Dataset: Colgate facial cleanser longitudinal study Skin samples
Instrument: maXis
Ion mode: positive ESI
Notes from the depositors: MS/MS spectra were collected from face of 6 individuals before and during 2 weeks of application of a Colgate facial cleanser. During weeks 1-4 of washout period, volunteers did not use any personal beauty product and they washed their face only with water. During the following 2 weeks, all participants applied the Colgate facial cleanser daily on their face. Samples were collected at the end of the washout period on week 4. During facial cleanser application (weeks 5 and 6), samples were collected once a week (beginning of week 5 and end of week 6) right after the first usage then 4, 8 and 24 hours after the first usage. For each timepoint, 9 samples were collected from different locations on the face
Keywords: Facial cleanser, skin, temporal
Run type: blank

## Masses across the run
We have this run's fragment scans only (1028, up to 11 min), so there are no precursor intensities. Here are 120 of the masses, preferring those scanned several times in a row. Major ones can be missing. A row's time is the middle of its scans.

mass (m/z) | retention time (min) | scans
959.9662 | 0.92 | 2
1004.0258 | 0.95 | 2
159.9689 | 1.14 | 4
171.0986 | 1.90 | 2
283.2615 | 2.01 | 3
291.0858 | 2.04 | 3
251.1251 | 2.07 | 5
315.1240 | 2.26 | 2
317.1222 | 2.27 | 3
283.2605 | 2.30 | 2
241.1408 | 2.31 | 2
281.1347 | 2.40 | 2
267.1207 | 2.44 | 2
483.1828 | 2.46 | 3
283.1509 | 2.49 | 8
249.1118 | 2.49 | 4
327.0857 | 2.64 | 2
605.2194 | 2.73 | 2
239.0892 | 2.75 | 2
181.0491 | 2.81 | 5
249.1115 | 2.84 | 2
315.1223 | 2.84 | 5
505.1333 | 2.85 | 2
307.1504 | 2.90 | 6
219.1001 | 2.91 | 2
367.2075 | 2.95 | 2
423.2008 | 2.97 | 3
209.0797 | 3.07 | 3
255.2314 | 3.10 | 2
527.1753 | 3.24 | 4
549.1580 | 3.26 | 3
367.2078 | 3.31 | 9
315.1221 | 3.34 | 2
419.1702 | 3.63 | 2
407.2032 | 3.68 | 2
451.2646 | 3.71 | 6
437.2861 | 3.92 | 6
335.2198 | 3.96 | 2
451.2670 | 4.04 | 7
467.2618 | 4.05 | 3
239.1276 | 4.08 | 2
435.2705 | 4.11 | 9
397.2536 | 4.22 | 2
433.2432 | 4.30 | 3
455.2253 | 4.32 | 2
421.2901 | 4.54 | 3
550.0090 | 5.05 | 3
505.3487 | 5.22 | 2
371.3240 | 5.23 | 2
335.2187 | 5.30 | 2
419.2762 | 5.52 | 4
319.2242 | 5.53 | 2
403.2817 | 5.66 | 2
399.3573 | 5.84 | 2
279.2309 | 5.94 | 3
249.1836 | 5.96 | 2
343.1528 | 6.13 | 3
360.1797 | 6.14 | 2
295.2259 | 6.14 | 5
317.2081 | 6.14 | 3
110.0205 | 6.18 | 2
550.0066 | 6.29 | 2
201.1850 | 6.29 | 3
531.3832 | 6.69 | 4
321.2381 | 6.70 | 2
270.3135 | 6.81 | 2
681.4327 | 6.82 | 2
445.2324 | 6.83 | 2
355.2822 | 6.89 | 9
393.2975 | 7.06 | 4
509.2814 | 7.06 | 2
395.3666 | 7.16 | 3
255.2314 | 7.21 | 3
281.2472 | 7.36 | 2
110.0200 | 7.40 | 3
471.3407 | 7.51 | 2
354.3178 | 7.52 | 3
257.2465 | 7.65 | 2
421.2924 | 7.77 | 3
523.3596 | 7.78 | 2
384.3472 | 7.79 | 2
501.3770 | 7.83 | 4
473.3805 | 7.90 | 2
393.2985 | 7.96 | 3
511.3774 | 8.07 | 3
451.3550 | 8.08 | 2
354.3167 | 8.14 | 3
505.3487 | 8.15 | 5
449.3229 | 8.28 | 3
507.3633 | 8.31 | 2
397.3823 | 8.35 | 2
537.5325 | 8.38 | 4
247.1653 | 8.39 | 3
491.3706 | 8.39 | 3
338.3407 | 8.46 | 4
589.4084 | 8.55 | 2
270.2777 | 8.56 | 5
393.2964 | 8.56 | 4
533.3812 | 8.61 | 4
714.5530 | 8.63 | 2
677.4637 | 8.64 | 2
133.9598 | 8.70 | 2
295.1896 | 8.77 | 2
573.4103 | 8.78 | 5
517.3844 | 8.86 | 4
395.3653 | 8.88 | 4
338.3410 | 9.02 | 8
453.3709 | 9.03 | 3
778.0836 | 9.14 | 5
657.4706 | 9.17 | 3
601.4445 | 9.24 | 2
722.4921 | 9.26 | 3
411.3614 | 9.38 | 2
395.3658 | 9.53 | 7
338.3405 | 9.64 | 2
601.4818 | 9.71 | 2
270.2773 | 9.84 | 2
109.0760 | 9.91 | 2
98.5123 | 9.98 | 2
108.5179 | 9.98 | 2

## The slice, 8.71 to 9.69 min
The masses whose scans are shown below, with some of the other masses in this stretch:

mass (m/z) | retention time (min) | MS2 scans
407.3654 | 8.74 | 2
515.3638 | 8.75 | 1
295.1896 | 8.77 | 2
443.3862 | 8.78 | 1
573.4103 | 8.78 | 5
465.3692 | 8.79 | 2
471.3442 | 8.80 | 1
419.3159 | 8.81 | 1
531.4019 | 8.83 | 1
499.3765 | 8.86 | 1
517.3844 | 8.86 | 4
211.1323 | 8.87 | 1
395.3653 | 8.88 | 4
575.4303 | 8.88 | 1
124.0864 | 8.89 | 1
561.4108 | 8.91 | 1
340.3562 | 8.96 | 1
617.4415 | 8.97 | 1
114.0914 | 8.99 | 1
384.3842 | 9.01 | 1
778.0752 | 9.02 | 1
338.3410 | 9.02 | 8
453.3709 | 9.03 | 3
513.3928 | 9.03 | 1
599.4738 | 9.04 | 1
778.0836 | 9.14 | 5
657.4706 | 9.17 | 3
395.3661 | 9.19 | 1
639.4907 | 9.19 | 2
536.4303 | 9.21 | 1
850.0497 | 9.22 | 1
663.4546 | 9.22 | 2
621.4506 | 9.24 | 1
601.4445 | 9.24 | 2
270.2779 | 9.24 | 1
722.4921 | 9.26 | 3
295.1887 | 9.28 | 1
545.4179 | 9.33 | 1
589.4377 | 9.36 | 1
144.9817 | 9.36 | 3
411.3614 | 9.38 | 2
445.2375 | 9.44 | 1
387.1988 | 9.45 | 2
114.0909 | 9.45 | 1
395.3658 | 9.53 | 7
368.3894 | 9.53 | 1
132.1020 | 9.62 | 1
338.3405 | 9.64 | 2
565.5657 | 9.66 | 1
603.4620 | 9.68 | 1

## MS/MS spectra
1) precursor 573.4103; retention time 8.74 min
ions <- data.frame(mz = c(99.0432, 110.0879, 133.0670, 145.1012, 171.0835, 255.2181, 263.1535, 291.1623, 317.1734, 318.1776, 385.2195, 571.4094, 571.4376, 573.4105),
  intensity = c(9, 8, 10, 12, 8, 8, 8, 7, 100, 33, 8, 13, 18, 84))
Ion formula probably C33H58NaO6+. A better scan would help confirm this. (p = 0.74).
Peak formulas, by exact mass: 99.0432 C5H7O2+; 145.1012 C11H13+; 317.1734 C17H26NaO4+; 573.4105 C33H58NaO6+ precursor

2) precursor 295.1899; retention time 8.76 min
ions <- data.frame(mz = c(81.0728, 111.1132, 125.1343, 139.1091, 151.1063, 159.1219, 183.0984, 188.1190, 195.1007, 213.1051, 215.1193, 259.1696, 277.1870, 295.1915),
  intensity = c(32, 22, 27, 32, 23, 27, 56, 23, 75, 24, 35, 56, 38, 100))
Ion formula probably C17H27O4+. Some main peaks are unassigned, so the spectrum may be mixed.

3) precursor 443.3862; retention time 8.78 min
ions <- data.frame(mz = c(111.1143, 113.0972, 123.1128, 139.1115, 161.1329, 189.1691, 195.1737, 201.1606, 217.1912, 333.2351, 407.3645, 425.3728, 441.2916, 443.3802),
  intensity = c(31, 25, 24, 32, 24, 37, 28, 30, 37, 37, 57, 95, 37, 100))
Mass differences fit 2 H2O to 407.3645. By mass alone: 161.1329 C12H17+, 113.0972 C7H13O+. Formula candidates: C25H51N2O4+ 0.26.

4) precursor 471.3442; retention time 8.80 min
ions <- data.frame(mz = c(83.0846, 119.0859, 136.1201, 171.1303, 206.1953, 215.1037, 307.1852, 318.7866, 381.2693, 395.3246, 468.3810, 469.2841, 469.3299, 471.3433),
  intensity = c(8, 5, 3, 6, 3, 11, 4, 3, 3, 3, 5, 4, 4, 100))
Ion formula probably C28H48NaO4+. Another ion of the same compound would help confirm this.

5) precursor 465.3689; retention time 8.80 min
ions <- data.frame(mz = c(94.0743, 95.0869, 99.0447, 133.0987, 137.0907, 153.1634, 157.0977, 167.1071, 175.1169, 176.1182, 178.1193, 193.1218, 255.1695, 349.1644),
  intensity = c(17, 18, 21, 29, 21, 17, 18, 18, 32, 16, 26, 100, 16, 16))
Ion formula probably C30H50NaO2+. Another ion of the same compound would help confirm this. (p = 0.89).
Peak formulas, by exact mass: 99.0447 C5H7O2+; 153.1634 C11H21+; 167.1071 C10H15O2+; 193.1218 C12H17O2+; 255.1695 C16H24NaO+

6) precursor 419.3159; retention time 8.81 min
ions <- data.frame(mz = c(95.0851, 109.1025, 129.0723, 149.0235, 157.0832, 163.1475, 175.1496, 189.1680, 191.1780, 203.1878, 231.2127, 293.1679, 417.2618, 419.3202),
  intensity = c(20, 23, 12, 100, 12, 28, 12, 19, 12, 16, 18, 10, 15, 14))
Ion formula probably C26H43O4+. (p = 0.67).
Peak formulas, by exact mass: 95.0851 C7H11+; 149.0235 C8H5O3+; 163.1475 C12H19+; 191.1780 C14H23+

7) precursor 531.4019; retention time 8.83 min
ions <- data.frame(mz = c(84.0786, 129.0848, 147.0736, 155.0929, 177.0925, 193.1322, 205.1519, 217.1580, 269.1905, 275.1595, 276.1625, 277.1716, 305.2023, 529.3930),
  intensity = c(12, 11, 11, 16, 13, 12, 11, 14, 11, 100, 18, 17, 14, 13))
Ion formula probably C33H55O5+. A better scan would help confirm this. Some main peaks are unassigned, so the spectrum may be mixed.

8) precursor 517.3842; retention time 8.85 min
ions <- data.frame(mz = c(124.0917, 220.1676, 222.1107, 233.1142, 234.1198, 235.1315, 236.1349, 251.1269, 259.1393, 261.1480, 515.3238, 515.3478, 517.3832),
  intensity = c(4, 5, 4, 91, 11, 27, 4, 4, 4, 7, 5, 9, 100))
Likely formula C30H54O5 ([M+Na]+, ion C30H54NaO5+). (p = 0.82).
Peak formulas, by exact mass: 233.1142 C12H18NaO3+; 261.1480 C16H21O3+; 517.3832 C30H54NaO5+ precursor

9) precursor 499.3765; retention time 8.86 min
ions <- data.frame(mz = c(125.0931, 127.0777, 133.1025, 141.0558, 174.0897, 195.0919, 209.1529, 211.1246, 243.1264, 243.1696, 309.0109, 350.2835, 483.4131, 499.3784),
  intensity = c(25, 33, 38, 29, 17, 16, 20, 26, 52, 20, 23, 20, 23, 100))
Ion formula probably C30H52NaO4+. Another ion of the same compound would help confirm this.

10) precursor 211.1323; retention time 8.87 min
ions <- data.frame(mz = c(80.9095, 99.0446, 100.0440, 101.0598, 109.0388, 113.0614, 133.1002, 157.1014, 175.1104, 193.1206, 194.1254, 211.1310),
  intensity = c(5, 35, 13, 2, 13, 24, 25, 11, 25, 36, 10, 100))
Likely formula C12H18O3 ([M+H]+, ion C12H19O3+). (p = 0.95).
Peak formulas, by exact mass: 99.0446 C5H7O2+; 101.0598 C5H9O2+; 133.1002 C10H13+ (C2H6O3 lost); 157.1014 C12H13+ (3 H2O lost); 175.1104 C12H15O+ (2 H2O lost); 193.1206 C12H17O2+ (H2O lost); 211.1310 C12H19O3+ precursor

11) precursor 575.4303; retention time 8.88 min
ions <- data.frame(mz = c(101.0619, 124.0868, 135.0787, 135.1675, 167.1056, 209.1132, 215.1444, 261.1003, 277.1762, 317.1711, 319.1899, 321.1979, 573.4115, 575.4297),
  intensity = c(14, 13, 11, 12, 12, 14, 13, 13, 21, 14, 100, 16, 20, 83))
Ion formula probably C35H59O6+. A better scan would help confirm this.

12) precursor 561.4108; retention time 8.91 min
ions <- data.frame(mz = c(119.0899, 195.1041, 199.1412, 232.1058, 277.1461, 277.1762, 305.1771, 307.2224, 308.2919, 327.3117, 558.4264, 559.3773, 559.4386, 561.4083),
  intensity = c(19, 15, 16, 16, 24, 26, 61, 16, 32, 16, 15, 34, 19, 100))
No confident match or formula.

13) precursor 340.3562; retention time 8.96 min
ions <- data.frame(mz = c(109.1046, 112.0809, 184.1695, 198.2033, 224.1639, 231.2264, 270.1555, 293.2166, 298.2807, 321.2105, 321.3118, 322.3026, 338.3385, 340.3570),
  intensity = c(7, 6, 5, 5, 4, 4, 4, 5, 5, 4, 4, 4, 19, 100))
Ion formula probably C22H46NO+. A better scan would help confirm this.

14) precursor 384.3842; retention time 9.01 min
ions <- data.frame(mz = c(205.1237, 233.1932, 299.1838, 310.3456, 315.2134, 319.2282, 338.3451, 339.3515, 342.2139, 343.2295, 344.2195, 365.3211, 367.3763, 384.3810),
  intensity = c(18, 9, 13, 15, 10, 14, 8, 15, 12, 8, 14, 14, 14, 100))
Ion formula probably C24H50NO2+.

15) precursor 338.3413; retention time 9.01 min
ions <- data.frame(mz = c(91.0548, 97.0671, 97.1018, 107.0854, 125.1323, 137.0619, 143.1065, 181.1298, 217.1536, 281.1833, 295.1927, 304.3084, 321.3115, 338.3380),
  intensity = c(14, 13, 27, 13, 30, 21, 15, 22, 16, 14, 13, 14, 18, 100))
Likely formula C22H43NO ([M+H]+, ion C22H44NO+).

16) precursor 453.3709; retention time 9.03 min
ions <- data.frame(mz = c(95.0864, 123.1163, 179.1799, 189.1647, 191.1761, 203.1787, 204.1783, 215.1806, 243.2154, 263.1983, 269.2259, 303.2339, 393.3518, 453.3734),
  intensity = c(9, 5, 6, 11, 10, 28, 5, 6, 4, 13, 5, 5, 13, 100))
Composition C31H49O2+; not identified further. (p = 0.94). Class: Prenol lipids.
Peak formulas, by exact mass: 95.0864 C7H11+; 123.1163 C9H15+; 179.1799 C13H23+; 189.1647 C14H21+; 203.1787 C15H23+; 215.1806 C16H23+; 263.1983 C17H27O2+; 269.2259 C20H29+; 303.2339 C20H31O2+; 393.3518 C29H45+ (C2H4O2 lost); 453.3734 C31H49O2+ precursor

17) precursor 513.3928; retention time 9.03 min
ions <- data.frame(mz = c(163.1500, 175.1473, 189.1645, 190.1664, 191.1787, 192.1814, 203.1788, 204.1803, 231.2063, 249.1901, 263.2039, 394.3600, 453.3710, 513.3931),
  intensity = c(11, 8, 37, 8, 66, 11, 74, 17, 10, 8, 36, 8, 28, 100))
Composition C33H53O4+; not identified further. A better scan would help confirm this. (p = 0.97).
Peak formulas, by exact mass: 175.1473 C13H19+; 189.1645 C14H21+; 191.1787 C14H23+; 203.1788 C15H23+; 453.3710 C31H49O2+ (C2H4O2 lost); 513.3931 C33H53O4+ precursor

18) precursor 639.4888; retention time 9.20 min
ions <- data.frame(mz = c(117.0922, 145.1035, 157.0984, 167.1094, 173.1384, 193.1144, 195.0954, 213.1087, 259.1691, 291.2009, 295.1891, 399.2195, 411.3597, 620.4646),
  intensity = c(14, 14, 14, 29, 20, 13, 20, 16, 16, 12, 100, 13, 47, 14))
By mass alone: 173.1384 C7H17N4O+.

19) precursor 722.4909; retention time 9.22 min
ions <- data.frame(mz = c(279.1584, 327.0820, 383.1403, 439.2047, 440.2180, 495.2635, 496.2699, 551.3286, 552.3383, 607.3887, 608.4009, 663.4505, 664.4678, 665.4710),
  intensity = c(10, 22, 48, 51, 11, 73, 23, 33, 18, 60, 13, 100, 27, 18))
No annotation.

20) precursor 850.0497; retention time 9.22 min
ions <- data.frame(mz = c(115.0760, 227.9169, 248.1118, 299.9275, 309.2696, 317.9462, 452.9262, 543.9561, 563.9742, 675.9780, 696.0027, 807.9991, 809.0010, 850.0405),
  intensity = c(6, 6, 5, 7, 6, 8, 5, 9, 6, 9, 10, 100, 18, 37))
Mass differences fit C3H6 to 807.9991. By mass alone: 115.0760 C6H11O2+.

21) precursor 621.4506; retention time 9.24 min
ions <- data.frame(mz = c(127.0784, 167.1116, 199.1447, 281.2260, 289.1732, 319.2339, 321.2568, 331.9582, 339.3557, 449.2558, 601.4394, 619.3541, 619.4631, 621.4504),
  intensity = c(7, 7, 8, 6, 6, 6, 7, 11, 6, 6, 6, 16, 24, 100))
Ion formula probably C38H62NaO5+. Another ion of the same compound would help confirm this.

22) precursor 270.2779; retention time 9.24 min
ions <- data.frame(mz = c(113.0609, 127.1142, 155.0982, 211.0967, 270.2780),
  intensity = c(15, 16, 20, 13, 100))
Ion formula probably C17H36NO+. A better scan would help confirm this.

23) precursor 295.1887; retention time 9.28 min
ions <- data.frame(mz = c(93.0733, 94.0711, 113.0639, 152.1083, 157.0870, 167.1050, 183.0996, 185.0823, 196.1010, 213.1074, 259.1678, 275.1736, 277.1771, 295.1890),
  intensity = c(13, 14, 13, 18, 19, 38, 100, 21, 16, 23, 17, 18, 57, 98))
Ion formula probably C17H27O4+. A better scan would help confirm this.

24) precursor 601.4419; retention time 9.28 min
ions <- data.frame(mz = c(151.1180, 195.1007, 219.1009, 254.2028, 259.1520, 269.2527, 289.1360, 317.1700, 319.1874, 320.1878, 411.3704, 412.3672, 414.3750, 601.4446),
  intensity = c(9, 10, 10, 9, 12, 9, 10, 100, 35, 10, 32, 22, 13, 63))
Ion formula probably C37H61O6+. A better scan would help confirm this.

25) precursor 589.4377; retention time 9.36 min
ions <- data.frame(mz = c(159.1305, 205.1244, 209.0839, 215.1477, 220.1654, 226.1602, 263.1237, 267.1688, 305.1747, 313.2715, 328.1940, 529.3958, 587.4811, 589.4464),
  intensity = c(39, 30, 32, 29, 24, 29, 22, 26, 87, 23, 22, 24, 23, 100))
No annotation.

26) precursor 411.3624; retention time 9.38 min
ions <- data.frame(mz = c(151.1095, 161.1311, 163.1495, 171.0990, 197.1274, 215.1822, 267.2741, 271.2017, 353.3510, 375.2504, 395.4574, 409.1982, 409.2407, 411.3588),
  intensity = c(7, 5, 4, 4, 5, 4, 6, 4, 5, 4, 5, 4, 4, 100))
Ion formula probably C29H47O+. A better scan would help confirm this.

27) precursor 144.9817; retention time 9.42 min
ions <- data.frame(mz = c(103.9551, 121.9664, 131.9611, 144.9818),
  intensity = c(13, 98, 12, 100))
Ion formula probably C5H2N2NaS+. A better scan would help confirm this. Some main peaks are unassigned, so the spectrum may be mixed.

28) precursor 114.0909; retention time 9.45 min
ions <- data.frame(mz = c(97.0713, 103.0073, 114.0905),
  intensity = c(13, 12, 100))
Ion formula probably C6H12NO+. A better scan would help confirm this.

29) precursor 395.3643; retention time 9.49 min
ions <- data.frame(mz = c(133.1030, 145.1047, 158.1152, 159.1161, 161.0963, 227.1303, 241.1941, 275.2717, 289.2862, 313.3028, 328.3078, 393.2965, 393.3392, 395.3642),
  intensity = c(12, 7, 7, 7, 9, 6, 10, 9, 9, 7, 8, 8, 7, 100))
Ion formula probably C29H47+. A better scan would help confirm this.

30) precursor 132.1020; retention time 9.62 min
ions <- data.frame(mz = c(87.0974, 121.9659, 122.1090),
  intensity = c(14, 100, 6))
Composition C6H14NO2+; not identified further. Some main peaks are unassigned, so the spectrum may be mixed.

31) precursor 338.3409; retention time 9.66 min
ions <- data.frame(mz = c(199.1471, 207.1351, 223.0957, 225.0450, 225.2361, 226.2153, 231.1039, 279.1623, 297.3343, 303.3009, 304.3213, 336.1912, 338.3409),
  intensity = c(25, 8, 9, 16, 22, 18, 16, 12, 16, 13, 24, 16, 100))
Composition C22H44NO+; not identified further. A better scan would help confirm this.

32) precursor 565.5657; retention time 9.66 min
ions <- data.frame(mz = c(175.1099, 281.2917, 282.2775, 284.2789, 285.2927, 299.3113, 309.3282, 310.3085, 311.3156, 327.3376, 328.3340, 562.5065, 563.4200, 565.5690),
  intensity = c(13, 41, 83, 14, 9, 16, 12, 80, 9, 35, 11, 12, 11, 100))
Ion formula probably C36H73N2O2+. (p = 0.66).
Structure candidates for C36H72N2O2 [M+H]+, most likely first: 0.37 N-[2-(hexadecanoylamino)ethyl]octadecanamide, CCCCCCCCCCCCCCCCCC(=O)NCCNC(=O)CCCCCCCCCCCCCCC; 0.10 N-[4-(hexadecanoylamino)butyl]hexadecanamide, CCCCCCCCCCCCCCCC(=O)NCCCCNC(=O)CCCCCCCCCCCCCCC; 0.53 something else
Peak formulas, by exact mass: 282.2775 C18H36NO+; 309.3282 C20H41N2+; 310.3085 C20H40NO+; 327.3376 C20H43N2O+; 565.5690 C36H73N2O2+ precursor

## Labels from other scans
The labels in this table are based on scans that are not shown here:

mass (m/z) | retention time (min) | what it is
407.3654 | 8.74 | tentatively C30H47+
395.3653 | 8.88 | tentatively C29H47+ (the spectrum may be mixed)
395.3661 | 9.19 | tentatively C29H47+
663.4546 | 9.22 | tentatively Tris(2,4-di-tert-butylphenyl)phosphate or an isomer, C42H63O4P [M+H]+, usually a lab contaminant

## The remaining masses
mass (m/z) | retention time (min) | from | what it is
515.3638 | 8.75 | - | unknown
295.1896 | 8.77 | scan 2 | tentatively C17H27O4+ (the spectrum may be mixed)
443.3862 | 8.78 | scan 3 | unknown
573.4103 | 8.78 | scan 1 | tentatively C33H58NaO6+
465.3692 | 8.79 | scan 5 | tentatively C30H50NaO2+
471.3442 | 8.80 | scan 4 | tentatively C28H48NaO4+
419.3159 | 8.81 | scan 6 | tentatively C26H43O4+
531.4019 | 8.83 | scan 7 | tentatively C33H55O5+ (the spectrum may be mixed)
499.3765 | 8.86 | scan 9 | tentatively C30H52NaO4+
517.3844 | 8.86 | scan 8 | probably C30H54O5 [M+Na]+
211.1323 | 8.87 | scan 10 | probably C12H18O3 [M+H]+
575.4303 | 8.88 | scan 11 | tentatively C35H59O6+
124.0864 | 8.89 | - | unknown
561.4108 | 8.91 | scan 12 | unknown
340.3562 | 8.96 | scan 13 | tentatively C22H46NO+
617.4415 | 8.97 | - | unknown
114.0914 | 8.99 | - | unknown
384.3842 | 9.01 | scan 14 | tentatively C24H50NO2+
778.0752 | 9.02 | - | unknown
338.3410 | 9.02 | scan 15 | probably C22H43NO [M+H]+
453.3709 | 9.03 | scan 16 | C31H49O2+
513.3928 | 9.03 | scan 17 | probably C33H53O4+
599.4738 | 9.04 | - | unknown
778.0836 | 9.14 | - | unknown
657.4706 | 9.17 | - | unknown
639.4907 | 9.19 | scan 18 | unknown
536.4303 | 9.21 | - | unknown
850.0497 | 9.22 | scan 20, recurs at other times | unknown (perhaps background, or a peak's tail)
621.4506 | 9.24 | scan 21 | tentatively C38H62NaO5+
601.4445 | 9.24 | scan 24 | tentatively C37H61O6+
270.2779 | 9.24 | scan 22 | tentatively C17H36NO+
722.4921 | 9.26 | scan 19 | unknown
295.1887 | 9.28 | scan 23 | tentatively C17H27O4+
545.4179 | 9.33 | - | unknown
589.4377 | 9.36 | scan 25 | unknown
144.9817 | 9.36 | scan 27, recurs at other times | tentatively C5H2N2NaS+ (the spectrum may be mixed) (perhaps background, or a peak's tail)
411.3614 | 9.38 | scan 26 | tentatively C29H47O+
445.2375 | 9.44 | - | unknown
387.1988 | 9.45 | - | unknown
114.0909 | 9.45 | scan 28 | tentatively C6H12NO+
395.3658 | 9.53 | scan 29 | tentatively C29H47+
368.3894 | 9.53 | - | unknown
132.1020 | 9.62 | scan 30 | probably C6H14NO2+ (the spectrum may be mixed)
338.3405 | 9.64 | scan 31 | probably C22H44NO+
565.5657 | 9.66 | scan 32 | tentatively C36H73N2O2+
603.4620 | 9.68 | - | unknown